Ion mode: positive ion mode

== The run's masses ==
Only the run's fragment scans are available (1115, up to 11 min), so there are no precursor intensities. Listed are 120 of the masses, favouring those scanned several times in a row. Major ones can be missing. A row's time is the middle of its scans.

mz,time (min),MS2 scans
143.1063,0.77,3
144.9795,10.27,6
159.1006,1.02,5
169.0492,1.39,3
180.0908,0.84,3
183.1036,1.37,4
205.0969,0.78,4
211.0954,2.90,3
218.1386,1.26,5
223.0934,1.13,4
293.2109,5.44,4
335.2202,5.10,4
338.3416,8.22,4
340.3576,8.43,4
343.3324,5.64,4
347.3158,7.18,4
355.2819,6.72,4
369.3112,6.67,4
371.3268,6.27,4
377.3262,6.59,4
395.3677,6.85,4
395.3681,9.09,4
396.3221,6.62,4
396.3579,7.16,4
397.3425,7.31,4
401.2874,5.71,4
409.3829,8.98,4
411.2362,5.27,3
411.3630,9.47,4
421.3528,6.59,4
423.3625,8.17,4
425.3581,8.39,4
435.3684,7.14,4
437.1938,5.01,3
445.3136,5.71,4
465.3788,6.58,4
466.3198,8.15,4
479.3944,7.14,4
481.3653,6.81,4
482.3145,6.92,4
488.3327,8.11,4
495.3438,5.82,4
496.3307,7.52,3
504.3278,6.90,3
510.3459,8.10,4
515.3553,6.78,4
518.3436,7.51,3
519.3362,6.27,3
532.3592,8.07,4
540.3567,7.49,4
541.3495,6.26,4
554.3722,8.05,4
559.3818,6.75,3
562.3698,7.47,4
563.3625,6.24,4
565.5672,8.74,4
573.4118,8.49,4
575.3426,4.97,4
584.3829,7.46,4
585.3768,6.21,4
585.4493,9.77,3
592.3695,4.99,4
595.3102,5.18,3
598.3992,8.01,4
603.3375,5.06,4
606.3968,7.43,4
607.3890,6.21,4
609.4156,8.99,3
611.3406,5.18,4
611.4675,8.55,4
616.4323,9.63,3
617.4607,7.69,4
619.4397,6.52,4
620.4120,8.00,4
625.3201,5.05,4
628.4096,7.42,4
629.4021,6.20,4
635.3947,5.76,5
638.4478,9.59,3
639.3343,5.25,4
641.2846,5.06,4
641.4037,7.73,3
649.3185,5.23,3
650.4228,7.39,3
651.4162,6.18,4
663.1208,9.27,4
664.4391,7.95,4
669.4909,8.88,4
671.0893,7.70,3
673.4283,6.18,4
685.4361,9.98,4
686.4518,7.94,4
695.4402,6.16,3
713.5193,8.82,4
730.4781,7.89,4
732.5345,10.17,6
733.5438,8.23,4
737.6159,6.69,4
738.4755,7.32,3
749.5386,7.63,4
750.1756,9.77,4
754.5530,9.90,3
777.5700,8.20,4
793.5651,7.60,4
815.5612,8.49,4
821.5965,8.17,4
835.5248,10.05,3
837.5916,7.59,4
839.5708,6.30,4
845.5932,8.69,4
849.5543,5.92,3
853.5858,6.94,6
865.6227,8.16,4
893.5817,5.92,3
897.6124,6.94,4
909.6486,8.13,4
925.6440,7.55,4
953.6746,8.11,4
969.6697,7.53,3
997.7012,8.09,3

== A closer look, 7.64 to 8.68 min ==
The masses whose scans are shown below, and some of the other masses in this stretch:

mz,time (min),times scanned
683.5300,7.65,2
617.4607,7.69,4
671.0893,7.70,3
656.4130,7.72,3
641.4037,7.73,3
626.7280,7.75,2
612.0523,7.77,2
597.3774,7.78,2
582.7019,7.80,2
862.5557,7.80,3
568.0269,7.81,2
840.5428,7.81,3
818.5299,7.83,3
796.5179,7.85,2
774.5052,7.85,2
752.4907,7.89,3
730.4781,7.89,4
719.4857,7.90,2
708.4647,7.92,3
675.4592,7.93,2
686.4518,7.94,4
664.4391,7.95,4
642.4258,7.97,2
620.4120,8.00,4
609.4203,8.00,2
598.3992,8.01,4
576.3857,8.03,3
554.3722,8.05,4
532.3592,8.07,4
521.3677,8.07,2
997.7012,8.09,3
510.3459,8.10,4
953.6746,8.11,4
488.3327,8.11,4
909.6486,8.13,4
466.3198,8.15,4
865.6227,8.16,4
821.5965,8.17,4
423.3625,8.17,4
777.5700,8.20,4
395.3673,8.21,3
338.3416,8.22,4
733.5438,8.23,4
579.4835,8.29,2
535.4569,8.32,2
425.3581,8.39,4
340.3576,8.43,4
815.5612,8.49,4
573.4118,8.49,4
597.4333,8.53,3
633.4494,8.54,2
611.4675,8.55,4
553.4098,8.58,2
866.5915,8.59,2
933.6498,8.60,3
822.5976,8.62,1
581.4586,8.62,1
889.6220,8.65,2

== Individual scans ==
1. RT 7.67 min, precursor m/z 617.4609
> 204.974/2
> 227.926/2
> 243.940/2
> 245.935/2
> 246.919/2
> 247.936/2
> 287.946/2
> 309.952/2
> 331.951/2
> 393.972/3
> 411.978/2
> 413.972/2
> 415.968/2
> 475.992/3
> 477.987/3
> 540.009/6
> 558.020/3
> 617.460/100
Ion formula probably C32H66NaO9+. Another ion of the same compound would help confirm this.

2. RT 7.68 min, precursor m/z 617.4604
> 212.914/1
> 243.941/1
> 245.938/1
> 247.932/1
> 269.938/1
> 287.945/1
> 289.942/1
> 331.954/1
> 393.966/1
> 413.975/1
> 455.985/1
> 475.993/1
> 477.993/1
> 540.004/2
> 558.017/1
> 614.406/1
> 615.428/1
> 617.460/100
Ion formula probably C32H66NaO9+. Another ion of the same compound would help confirm this.

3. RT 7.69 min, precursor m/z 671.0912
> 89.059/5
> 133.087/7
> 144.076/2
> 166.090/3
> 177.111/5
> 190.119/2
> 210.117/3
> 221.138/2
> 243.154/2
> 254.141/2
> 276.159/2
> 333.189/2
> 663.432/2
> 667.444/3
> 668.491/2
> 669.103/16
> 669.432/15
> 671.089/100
Low-mass fragments fit 144.076 C5H10N3O2+, 89.059 C4H9O2+.

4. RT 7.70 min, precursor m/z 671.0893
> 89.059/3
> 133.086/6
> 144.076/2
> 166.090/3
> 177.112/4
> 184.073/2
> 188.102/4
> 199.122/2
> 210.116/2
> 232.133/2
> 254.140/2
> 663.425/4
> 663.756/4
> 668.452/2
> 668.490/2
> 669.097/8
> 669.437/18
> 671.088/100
Low-mass fragments fit 144.076 C5H10N3O2+, 133.086 C6H13O3+, 89.059 C4H9O2+.

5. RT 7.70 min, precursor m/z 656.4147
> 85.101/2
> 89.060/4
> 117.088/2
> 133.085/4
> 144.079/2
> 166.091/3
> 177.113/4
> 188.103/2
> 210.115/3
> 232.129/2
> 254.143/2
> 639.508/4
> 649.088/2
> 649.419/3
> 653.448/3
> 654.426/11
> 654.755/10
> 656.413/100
Low-mass fragments fit 89.060 C4H9O2+, 85.101 C6H13+.

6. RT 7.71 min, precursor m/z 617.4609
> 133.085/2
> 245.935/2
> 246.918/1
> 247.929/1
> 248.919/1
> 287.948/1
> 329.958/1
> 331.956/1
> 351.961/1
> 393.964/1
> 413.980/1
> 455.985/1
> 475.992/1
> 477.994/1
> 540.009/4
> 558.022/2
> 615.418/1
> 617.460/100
Ion formula probably C32H66NaO9+. Another ion of the same compound would help confirm this.

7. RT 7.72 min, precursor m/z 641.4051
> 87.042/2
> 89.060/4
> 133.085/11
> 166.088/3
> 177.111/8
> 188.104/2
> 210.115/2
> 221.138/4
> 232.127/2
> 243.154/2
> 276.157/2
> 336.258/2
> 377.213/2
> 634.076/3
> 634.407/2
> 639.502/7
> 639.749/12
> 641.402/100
Ion formula probably C36H58NaO8+. A better scan would help confirm this.

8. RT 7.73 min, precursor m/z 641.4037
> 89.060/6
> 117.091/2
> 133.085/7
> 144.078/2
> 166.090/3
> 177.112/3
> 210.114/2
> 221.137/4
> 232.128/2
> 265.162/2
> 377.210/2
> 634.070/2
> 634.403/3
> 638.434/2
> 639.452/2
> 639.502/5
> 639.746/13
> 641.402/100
Ion formula probably C36H58NaO8+. A better scan would help confirm this.

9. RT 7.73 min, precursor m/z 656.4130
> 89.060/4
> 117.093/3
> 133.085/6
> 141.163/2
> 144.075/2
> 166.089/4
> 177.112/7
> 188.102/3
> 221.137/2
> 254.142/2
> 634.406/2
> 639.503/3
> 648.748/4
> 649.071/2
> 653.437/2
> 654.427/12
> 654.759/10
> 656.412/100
Low-mass fragments fit 141.163 C10H21+, 133.085 C6H13O3+.

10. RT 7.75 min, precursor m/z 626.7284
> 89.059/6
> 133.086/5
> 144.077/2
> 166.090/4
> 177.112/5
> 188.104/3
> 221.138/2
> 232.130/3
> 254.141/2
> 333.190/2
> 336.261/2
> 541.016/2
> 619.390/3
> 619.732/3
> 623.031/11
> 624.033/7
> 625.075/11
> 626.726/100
Low-mass fragments fit 133.086 C6H13O3+, 89.059 C4H9O2+.

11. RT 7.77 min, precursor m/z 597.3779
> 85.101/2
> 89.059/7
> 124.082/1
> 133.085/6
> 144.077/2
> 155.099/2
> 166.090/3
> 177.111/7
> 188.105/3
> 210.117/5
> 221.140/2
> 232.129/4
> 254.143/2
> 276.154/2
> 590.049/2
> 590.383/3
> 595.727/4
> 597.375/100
Low-mass fragments fit 144.077 C5H10N3O2+, 85.101 C6H13+.

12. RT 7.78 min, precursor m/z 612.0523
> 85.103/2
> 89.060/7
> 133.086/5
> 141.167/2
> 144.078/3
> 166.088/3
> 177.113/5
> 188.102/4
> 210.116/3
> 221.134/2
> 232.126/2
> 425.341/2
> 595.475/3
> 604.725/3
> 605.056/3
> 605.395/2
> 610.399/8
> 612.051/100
Low-mass fragments fit 133.086 C6H13O3+, 89.060 C4H9O2+.

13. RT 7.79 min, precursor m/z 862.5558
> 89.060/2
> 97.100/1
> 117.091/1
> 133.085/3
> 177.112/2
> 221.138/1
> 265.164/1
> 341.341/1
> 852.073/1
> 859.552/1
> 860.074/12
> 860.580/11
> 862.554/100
Low-mass fragments fit 117.091 C6H13O2+, 89.060 C4H9O2+.

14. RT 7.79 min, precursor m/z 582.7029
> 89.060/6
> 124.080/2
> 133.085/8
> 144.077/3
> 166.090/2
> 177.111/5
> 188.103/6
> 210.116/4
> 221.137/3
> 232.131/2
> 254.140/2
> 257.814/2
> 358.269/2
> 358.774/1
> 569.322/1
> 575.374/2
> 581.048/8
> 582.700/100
Low-mass fragments fit 144.077 C5H10N3O2+, 133.085 C6H13O3+, 89.060 C4H9O2+.

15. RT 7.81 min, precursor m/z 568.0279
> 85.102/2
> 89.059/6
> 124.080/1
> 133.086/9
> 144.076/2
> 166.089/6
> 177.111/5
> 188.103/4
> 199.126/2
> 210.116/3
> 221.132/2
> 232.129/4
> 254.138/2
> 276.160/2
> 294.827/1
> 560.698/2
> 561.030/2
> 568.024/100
Low-mass fragments fit 144.076 C5H10N3O2+, 133.086 C6H13O3+, 89.059 C4H9O2+, 85.102 C6H13+.

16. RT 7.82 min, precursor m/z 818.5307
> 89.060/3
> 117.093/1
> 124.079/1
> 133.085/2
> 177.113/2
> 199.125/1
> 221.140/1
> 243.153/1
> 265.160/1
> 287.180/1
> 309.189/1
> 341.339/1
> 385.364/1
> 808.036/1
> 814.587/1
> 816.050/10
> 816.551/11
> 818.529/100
Ion formula probably C46H77NO9P+. A better scan would help confirm this.

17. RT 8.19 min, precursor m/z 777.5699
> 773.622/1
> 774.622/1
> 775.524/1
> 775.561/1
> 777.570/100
Ion formula probably C40H82NaO12+. Another ion of the same compound would help confirm this.

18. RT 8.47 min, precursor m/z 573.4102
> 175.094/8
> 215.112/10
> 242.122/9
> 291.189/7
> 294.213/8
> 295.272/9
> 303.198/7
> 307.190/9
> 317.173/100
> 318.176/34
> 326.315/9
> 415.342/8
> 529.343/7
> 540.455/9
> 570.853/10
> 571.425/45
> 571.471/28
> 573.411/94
Ion formula probably C33H58NaO6+. A better scan would help confirm this.

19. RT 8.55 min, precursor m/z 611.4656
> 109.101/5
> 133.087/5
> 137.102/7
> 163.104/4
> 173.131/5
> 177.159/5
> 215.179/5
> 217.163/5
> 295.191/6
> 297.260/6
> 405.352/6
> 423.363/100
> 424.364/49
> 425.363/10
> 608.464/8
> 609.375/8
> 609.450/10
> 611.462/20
Ion formula probably C39H63O5+.
Peak assignments:
- 611.462: precursor
- 425.363: C26H49O4+
- 423.363: C30H47O+
- 405.352: C30H45+
- 295.191: C17H27O4+
- 215.179: C16H23+
- 109.101: C8H13+

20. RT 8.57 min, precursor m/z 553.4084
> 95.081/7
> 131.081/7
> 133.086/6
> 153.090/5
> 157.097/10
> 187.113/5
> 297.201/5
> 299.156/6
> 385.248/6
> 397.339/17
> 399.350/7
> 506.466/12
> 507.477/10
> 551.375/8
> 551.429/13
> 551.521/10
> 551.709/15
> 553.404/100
Low-mass fragments fit 133.086 C6H13O3+, 131.081 C5H11N2O2+.

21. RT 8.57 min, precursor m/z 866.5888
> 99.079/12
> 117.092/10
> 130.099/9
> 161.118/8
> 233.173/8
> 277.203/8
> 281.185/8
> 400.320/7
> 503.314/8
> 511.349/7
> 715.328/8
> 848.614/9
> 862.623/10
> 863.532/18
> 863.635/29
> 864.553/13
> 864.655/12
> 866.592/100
Ion formula probably C48H85NO10P+. A better scan would help confirm this.

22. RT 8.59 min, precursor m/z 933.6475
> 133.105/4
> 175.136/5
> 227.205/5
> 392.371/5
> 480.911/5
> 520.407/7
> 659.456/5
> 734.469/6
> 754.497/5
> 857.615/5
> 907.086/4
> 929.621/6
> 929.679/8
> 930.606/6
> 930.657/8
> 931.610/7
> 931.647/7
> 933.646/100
Ion formula probably C48H94NaO15+. Another ion of the same compound would help confirm this.

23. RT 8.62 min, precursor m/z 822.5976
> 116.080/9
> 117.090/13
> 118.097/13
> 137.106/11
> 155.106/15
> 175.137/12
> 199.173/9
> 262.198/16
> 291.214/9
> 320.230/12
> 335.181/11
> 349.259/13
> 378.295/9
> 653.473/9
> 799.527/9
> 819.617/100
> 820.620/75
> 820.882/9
Ion formula probably C47H85NO8P+. A better scan would help confirm this. Some main peaks are unassigned, so the spectrum may be mixed.

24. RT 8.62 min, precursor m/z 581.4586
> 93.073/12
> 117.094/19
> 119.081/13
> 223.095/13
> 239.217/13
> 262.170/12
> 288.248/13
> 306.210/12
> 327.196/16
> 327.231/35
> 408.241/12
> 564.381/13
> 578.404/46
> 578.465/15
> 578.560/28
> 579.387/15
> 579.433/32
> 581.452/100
Low-mass fragments fit 119.081 C4H11N2O2+.

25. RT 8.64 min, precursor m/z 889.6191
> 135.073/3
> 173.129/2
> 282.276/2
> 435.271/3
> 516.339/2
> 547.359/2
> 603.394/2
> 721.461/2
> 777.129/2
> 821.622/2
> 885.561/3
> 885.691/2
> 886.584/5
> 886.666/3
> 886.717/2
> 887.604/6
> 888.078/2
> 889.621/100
Ion formula probably C46H90NaO14+. A better scan would help confirm this.

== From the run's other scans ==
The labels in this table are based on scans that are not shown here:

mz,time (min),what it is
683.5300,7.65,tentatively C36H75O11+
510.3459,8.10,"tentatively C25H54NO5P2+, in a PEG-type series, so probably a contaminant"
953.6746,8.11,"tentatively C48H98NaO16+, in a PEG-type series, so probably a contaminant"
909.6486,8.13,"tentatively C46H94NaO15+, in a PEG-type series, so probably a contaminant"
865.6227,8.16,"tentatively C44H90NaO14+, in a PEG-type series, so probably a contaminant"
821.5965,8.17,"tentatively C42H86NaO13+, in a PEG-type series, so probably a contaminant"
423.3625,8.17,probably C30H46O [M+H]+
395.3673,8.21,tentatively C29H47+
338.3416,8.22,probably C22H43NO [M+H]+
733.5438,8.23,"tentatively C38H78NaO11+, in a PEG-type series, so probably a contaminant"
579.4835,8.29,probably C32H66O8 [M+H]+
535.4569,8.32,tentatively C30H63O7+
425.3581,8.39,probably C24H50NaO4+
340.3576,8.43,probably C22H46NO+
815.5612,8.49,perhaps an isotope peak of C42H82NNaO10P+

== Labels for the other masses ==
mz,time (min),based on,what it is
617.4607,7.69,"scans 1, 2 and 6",tentatively C32H66NaO9+
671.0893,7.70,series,"likely a PEG-type polymer or detergent, in a series with steps of C2H4O"
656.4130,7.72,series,"likely a PEG-type polymer or detergent, in a series with steps of C2H4O"
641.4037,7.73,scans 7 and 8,"tentatively C36H58NaO8+, in a PEG-type series, so probably a contaminant"
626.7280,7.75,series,"likely a PEG-type polymer or detergent, in a series with steps of C2H4O"
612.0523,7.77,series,"likely a PEG-type polymer or detergent, in a series with steps of C2H4O"
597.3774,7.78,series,"likely a PEG-type polymer or detergent, in a series with steps of C2H4O"
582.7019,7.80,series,"likely a PEG-type polymer or detergent, in a series with steps of C2H4O"
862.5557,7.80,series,"likely a PEG-type polymer or detergent, in a series with steps of C2H4O"
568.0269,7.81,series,"likely a PEG-type polymer or detergent, in a series with steps of C2H4O"
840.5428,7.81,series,"likely a PEG-type polymer or detergent, in a series with steps of C2H4O"
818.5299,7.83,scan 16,"tentatively C46H77NO9P+, in a PEG-type series, so probably a contaminant"
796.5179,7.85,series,"likely a PEG-type polymer or detergent, in a series with steps of C2H4O"
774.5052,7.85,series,"likely a PEG-type polymer or detergent, in a series with steps of C2H4O"
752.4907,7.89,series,"likely a PEG-type polymer or detergent, in a series with steps of C2H4O"
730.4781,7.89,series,"likely a PEG-type polymer or detergent, in a series with steps of C2H4O"
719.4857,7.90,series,"likely a PEG-type polymer or detergent, in a series with steps of C2H4O"
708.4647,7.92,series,"likely a PEG-type polymer or detergent, in a series with steps of C2H4O"
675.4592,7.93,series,"likely a PEG-type polymer or detergent, in a series with steps of C2H4O"
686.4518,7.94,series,"likely a PEG-type polymer or detergent, in a series with steps of C2H4O"
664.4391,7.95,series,"likely a PEG-type polymer or detergent, in a series with steps of C2H4O"
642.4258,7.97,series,"likely a PEG-type polymer or detergent, in a series with steps of C2H4O"
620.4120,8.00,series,"likely a PEG-type polymer or detergent, in a series with steps of C2H4O"
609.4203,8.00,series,"likely a PEG-type polymer or detergent, in a series with steps of C2H4O"
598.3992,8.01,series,"likely a PEG-type polymer or detergent, in a series with steps of C2H4O"
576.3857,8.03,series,"likely a PEG-type polymer or detergent, in a series with steps of C2H4O"
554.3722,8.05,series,"likely a PEG-type polymer or detergent, in a series with steps of C2H4O"
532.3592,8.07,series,"likely a PEG-type polymer or detergent, in a series with steps of C2H4O"
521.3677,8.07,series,"likely a PEG-type polymer or detergent, in a series with steps of C2H4O"
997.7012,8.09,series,"likely a PEG-type polymer or detergent, in a series with steps of C2H4O"
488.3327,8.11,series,"likely a PEG-type polymer or detergent, in a series with steps of C2H4O"
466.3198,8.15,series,"likely a PEG-type polymer or detergent, in a series with steps of C2H4O"
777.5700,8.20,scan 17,"tentatively C40H82NaO12+, in a PEG-type series, so probably a contaminant"
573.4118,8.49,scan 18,tentatively C33H58NaO6+
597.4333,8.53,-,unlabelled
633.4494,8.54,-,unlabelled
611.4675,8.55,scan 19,tentatively C39H63O5+
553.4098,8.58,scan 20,unlabelled
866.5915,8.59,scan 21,tentatively C48H85NO10P+
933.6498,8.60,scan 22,tentatively C48H94NaO15+
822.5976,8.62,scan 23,tentatively C47H85NO8P+ (the spectrum may be mixed)
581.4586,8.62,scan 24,unlabelled
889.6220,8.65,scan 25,tentatively C46H90NaO14+